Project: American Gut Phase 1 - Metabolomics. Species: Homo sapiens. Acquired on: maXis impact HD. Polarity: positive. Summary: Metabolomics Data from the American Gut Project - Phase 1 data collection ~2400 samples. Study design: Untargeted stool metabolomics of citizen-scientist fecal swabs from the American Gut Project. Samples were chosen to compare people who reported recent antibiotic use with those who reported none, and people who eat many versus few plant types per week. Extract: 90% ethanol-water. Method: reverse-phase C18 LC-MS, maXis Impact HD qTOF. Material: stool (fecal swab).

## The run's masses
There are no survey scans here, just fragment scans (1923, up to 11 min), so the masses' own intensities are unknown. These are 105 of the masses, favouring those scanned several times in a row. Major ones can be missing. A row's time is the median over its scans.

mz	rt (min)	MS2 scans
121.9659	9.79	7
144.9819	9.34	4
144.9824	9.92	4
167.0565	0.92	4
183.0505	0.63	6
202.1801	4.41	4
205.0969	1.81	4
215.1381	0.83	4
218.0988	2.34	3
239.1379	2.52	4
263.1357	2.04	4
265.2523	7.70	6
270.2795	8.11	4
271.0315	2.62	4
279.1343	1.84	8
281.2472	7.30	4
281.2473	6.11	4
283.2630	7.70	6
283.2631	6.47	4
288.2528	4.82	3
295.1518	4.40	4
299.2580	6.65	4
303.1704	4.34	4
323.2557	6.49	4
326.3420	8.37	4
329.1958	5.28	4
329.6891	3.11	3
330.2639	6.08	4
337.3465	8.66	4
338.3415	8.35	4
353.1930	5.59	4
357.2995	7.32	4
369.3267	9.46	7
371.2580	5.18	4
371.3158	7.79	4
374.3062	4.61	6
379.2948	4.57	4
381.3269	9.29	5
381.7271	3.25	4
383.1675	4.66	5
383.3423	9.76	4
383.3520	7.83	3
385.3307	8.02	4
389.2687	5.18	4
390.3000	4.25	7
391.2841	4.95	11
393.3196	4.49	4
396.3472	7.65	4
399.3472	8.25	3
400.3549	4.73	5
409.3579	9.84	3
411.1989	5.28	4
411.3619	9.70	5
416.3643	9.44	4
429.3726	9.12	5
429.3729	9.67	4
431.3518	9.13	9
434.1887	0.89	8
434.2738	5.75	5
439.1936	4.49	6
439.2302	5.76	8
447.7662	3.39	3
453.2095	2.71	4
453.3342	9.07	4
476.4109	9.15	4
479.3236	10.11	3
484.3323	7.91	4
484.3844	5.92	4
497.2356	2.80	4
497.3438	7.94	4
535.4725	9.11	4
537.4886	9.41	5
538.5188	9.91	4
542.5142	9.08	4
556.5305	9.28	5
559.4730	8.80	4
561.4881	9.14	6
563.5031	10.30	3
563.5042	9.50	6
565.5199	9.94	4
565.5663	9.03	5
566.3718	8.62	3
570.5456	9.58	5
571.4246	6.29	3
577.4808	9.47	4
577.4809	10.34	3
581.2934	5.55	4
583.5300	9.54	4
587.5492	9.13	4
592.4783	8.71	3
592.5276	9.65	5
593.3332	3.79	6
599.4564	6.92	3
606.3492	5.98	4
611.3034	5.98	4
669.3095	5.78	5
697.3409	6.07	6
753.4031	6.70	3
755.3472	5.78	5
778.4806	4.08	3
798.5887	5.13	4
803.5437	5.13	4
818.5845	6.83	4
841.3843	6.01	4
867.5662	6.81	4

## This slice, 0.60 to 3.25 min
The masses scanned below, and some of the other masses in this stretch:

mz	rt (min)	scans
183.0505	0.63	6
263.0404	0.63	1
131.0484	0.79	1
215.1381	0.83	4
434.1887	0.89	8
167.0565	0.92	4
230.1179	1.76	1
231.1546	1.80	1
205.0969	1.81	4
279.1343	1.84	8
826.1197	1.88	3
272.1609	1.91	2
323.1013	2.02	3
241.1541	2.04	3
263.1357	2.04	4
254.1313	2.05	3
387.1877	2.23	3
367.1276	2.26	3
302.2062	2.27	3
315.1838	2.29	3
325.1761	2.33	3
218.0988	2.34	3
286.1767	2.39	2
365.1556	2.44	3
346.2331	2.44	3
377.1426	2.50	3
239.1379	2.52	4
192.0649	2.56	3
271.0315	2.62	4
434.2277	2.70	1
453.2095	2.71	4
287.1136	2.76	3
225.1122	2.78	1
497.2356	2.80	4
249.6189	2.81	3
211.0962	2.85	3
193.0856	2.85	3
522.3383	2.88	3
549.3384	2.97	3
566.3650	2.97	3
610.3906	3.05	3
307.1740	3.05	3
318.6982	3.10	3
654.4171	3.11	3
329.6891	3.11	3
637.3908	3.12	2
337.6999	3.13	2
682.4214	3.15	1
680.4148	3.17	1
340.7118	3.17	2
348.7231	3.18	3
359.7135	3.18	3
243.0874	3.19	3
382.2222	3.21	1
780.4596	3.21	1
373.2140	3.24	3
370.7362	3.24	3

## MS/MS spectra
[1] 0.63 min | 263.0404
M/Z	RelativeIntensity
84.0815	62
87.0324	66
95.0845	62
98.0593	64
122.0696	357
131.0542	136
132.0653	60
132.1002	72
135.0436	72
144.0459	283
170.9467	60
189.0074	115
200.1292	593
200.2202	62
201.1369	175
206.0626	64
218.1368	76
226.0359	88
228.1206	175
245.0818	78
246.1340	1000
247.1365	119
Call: Unknown.

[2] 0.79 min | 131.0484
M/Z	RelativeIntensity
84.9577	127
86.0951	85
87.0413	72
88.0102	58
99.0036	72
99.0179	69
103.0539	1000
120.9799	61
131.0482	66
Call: The ion is C9H7O+. Estimated probability 1.00.
Assigned peaks:
  103.0539 = C8H7+
  131.0482 = C9H7O+ precursor

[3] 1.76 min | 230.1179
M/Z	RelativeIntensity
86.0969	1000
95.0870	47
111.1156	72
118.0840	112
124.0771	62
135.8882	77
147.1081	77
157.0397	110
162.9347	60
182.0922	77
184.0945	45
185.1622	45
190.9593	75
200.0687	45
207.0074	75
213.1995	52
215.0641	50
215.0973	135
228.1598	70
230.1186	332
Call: Best ion formula, uncertain: C14H16NO2+. The call may need more than this one scan.

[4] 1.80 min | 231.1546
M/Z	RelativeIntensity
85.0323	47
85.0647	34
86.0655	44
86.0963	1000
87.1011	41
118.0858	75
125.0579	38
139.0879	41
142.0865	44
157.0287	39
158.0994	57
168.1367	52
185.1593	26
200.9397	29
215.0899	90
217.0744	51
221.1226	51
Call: Unassigned.

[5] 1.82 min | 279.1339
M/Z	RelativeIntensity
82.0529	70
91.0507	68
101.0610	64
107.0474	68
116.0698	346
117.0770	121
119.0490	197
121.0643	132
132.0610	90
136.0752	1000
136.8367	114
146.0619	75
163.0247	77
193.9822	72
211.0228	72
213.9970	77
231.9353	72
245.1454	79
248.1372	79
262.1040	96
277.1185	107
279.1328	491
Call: Ion C14H19N2O4+, likely [M+H]+ of C14H18N2O4; structure open. Estimated probability 0.94. Class: Carboxylic acids and derivatives.
Assigned peaks:
  91.0507 = C2H7N2O2+
  116.0698 = C5H10NO2+
  119.0490 = C8H7O+
  121.0643 = C8H9O+
  136.0752 = C8H10NO+
  279.1328 = C14H19N2O4+ precursor

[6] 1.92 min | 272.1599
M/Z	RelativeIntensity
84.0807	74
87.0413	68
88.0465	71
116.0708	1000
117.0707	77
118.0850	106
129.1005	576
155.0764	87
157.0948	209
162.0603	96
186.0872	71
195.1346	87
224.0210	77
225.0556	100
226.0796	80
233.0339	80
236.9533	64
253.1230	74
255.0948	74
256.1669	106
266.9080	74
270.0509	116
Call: Ion C12H22N3O4+, likely [M+H]+ of C12H21N3O4; structure open.

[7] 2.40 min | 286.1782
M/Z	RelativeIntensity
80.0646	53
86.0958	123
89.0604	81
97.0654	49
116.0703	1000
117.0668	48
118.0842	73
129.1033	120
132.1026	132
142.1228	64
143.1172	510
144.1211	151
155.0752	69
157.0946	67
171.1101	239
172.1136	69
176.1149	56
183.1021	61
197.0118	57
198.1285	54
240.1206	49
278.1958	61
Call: Fragments with one fitting formula: 142.1228 C8H16NO+, 116.0703 C5H10NO2+, 86.0958 C5H12N+.

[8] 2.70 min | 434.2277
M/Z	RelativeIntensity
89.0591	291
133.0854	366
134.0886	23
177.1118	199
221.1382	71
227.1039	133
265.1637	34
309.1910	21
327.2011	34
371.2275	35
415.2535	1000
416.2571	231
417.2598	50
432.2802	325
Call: Fragments with one fitting formula: 133.0854 C6H13O3+, 89.0591 C4H9O2+. Often a marker: 133.0854 (polyethylene glycol unit), 89.0591 (polyethylene glycol unit); isomers are possible.

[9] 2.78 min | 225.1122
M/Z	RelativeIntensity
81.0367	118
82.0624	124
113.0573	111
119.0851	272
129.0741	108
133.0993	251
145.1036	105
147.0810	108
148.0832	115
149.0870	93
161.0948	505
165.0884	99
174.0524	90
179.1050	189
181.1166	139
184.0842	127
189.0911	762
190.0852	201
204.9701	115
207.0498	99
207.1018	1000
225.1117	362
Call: The ion is C12H17O4+. Estimated probability 0.99.
Assigned peaks:
  119.0851 = C9H11+
  147.0810 = C10H11O+
  161.0948 = C11H13O+
  189.0911 = C12H13O2+
  207.1018 = C12H15O3+
  225.1117 = C12H17O4+ precursor

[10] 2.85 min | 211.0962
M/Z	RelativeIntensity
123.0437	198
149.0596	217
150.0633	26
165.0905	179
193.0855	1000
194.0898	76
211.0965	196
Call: Ion C11H15O4+, likely [M+H]+ of C11H14O4; structure open. Estimated probability 1.00.
Chance of each structure for C11H14O4 [M+H]+:
  O=C(O)CCCCc1cc(O)cc(O)c1 (0.42)
  5-34DiHydroxyPhenylValeric acid, O=C(O)CCCCc1ccc(O)c(O)c1 (0.08)
  other (0.50)
Assigned peaks:
  123.0437 = C7H7O2+
  149.0596 = C9H9O2+
  165.0905 = C10H13O2+
  193.0855 = C11H13O3+
  211.0965 = C11H15O4+ precursor

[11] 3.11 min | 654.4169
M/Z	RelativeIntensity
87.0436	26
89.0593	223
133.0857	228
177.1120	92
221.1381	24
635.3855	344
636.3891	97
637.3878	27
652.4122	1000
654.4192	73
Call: Tentatively HO-PEG14-OH, OCCOCCOCCOCCOCCOCCOCCOCCOCCOCCOCCOCCOCCOCCO (C28H58O15, [M+NH4]+). The selected precursor is its M+2 isotope peak. Estimated probability 0.66.

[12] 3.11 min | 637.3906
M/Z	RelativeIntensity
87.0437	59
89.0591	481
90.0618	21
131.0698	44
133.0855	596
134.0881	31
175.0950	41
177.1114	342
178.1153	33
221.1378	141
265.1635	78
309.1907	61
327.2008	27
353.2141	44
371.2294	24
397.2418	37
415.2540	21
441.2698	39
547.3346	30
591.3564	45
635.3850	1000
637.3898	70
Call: Best ion formula, uncertain: C28H59O15+. The selected precursor is its M+2 isotope peak. Estimated probability 0.54.

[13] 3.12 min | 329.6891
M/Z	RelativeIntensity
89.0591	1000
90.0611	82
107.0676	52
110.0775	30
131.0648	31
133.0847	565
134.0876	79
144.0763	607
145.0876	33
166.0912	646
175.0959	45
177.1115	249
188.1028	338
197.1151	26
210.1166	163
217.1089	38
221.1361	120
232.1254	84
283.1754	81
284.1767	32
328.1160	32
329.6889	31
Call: Fragments with one fitting formula: 89.0591 C4H9O2+. Often a marker: 89.0591 (polyethylene glycol unit); isomers are possible.

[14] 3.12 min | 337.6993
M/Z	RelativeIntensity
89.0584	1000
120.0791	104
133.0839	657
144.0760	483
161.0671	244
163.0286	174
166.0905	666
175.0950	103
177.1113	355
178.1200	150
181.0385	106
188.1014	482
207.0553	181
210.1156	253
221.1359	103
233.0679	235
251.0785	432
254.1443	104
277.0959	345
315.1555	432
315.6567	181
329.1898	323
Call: No confident match or formula.

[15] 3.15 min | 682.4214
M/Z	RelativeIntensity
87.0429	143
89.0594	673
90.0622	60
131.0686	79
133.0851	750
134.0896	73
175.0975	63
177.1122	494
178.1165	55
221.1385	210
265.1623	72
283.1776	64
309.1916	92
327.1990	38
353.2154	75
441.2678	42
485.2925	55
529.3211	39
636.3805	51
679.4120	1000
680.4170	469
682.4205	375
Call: Ion C29H64NO16+, likely [M+NH4]+ of C29H60O16; structure open. Estimated probability 0.85. Class: Organooxygen compounds.
Assigned peaks:
  87.0429 = C4H7O2+
  89.0594 = C4H9O2+
  133.0851 = C6H13O3+
  177.1122 = C8H17O4+
  221.1385 = C10H21O5+
  353.2154 = C16H33O8+
  636.3805 = C27H58NO15+

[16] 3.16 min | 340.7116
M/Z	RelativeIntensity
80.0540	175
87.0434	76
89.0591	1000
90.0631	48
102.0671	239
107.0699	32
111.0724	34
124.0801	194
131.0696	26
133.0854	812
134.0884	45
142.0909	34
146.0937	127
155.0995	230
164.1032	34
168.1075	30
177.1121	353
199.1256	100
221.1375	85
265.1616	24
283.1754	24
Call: Fragments with one fitting formula: 133.0854 C6H13O3+, 89.0591 C4H9O2+, 87.0434 C4H7O2+. Often a marker: 133.0854 (polyethylene glycol unit), 89.0591 (polyethylene glycol unit); isomers are possible.

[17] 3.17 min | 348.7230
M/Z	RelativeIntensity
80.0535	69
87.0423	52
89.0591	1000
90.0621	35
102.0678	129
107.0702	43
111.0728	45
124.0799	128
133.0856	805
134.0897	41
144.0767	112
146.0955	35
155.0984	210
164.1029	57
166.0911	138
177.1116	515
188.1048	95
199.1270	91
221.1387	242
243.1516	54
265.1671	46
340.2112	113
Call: Fragments with one fitting formula: 144.0767 C5H10N3O2+, 133.0856 C6H13O3+, 89.0591 C4H9O2+. Often a marker: 133.0856 (polyethylene glycol unit), 89.0591 (polyethylene glycol unit); isomers are possible.

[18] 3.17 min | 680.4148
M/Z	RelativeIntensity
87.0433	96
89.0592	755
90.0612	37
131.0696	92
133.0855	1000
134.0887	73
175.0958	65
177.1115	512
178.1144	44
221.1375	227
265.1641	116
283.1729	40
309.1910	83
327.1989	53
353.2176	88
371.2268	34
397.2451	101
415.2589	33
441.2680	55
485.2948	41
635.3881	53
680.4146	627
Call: Tentatively HO-PEG15-OH, OCCOCCOCCOCCOCCOCCOCCOCCOCCOCCOCCOCCOCCOCCOCCO (C30H62O16, [M+H]+). The selected precursor is its M+1 isotope peak. Estimated probability 0.51.

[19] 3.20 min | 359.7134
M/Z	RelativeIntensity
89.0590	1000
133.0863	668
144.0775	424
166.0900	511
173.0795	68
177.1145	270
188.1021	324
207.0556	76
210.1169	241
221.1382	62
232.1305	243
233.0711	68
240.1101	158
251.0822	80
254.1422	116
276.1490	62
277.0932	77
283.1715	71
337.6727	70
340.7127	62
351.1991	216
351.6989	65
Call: Fragments with one fitting formula: 89.0590 C4H9O2+. Often a marker: 89.0590 (polyethylene glycol unit); isomers are possible.

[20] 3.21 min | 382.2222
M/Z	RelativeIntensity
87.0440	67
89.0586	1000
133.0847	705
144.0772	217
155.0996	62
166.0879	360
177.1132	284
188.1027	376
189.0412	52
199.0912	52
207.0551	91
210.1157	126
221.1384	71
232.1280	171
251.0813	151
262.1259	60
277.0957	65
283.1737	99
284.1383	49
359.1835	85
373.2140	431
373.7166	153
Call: Best ion formula, uncertain: C20H32NO6+. This scan alone may not settle the call.

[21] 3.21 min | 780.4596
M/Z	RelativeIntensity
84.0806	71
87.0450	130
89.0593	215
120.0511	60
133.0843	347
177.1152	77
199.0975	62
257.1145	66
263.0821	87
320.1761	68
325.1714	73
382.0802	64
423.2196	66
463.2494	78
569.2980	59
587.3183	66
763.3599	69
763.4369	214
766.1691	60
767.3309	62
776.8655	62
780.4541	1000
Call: Fragments with one fitting formula: 89.0593 C4H9O2+, 84.0806 C5H10N+. Often a marker: 89.0593 (polyethylene glycol unit), 84.0806 (lysine or pipecolate immonium); isomers are possible.

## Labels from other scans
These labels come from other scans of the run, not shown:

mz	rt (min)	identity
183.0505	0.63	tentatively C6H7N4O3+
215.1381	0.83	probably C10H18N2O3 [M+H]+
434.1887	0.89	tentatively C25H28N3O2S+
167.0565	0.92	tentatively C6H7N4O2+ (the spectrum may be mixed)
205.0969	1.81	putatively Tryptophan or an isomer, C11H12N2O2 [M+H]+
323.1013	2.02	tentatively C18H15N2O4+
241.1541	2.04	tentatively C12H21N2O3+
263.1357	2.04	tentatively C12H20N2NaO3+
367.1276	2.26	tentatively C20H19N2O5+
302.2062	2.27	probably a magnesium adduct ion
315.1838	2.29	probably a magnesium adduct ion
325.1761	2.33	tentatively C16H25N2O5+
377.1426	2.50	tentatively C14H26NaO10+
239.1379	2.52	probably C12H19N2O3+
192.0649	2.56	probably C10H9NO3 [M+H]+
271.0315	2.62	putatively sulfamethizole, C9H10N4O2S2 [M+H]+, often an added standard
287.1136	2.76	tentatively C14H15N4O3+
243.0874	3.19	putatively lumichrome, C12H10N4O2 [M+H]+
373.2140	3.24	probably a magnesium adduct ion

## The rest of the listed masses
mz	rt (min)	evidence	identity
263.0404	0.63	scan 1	no label
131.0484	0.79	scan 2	C9H7O+
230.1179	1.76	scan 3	tentatively C14H16NO2+
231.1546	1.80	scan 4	no label
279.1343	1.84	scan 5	probably C14H18N2O4 [M+H]+
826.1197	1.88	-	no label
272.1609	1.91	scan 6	probably C12H21N3O4 [M+H]+
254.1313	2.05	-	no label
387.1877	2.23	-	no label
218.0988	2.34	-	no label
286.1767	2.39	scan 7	no label
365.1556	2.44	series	probably an ethoxylated polymer, one of a series with steps of C2H4O
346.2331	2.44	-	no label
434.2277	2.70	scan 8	no label
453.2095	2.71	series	probably an ethoxylated polymer, one of a series with steps of C2H4O
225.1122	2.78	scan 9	C12H17O4+
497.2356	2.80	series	probably an ethoxylated polymer, one of a series with steps of C2H4O
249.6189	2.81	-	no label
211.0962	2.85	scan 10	probably C11H14O4 [M+H]+
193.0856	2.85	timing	probably [M+H-H2O]+ of the molecule that gives 211.0962 (C11H14O4)
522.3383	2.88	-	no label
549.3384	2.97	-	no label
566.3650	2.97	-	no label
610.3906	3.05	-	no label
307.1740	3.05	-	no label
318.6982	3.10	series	probably an ethoxylated polymer, one of a series with steps of C2H4O
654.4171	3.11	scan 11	perhaps an isotope peak of C28H62NO15+
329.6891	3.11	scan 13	no label
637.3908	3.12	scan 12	perhaps an isotope peak of C28H59O15+
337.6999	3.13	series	probably an ethoxylated polymer, one of a series with steps of C2H4O
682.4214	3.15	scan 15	probably C29H60O16 [M+NH4]+
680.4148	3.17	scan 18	perhaps an isotope peak of C30H63O16+
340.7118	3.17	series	probably an ethoxylated polymer, one of a series with steps of C2H4O
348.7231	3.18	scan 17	no label
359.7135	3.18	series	probably an ethoxylated polymer, one of a series with steps of C2H4O
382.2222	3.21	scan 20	tentatively C20H32NO6+
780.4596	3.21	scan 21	no label
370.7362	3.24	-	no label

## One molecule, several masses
- At 2.85 min, 2 masses probably come from one molecule, C11H14O4: 211.0962 [M+H]+ and 193.0856 [M+H-H2O]+.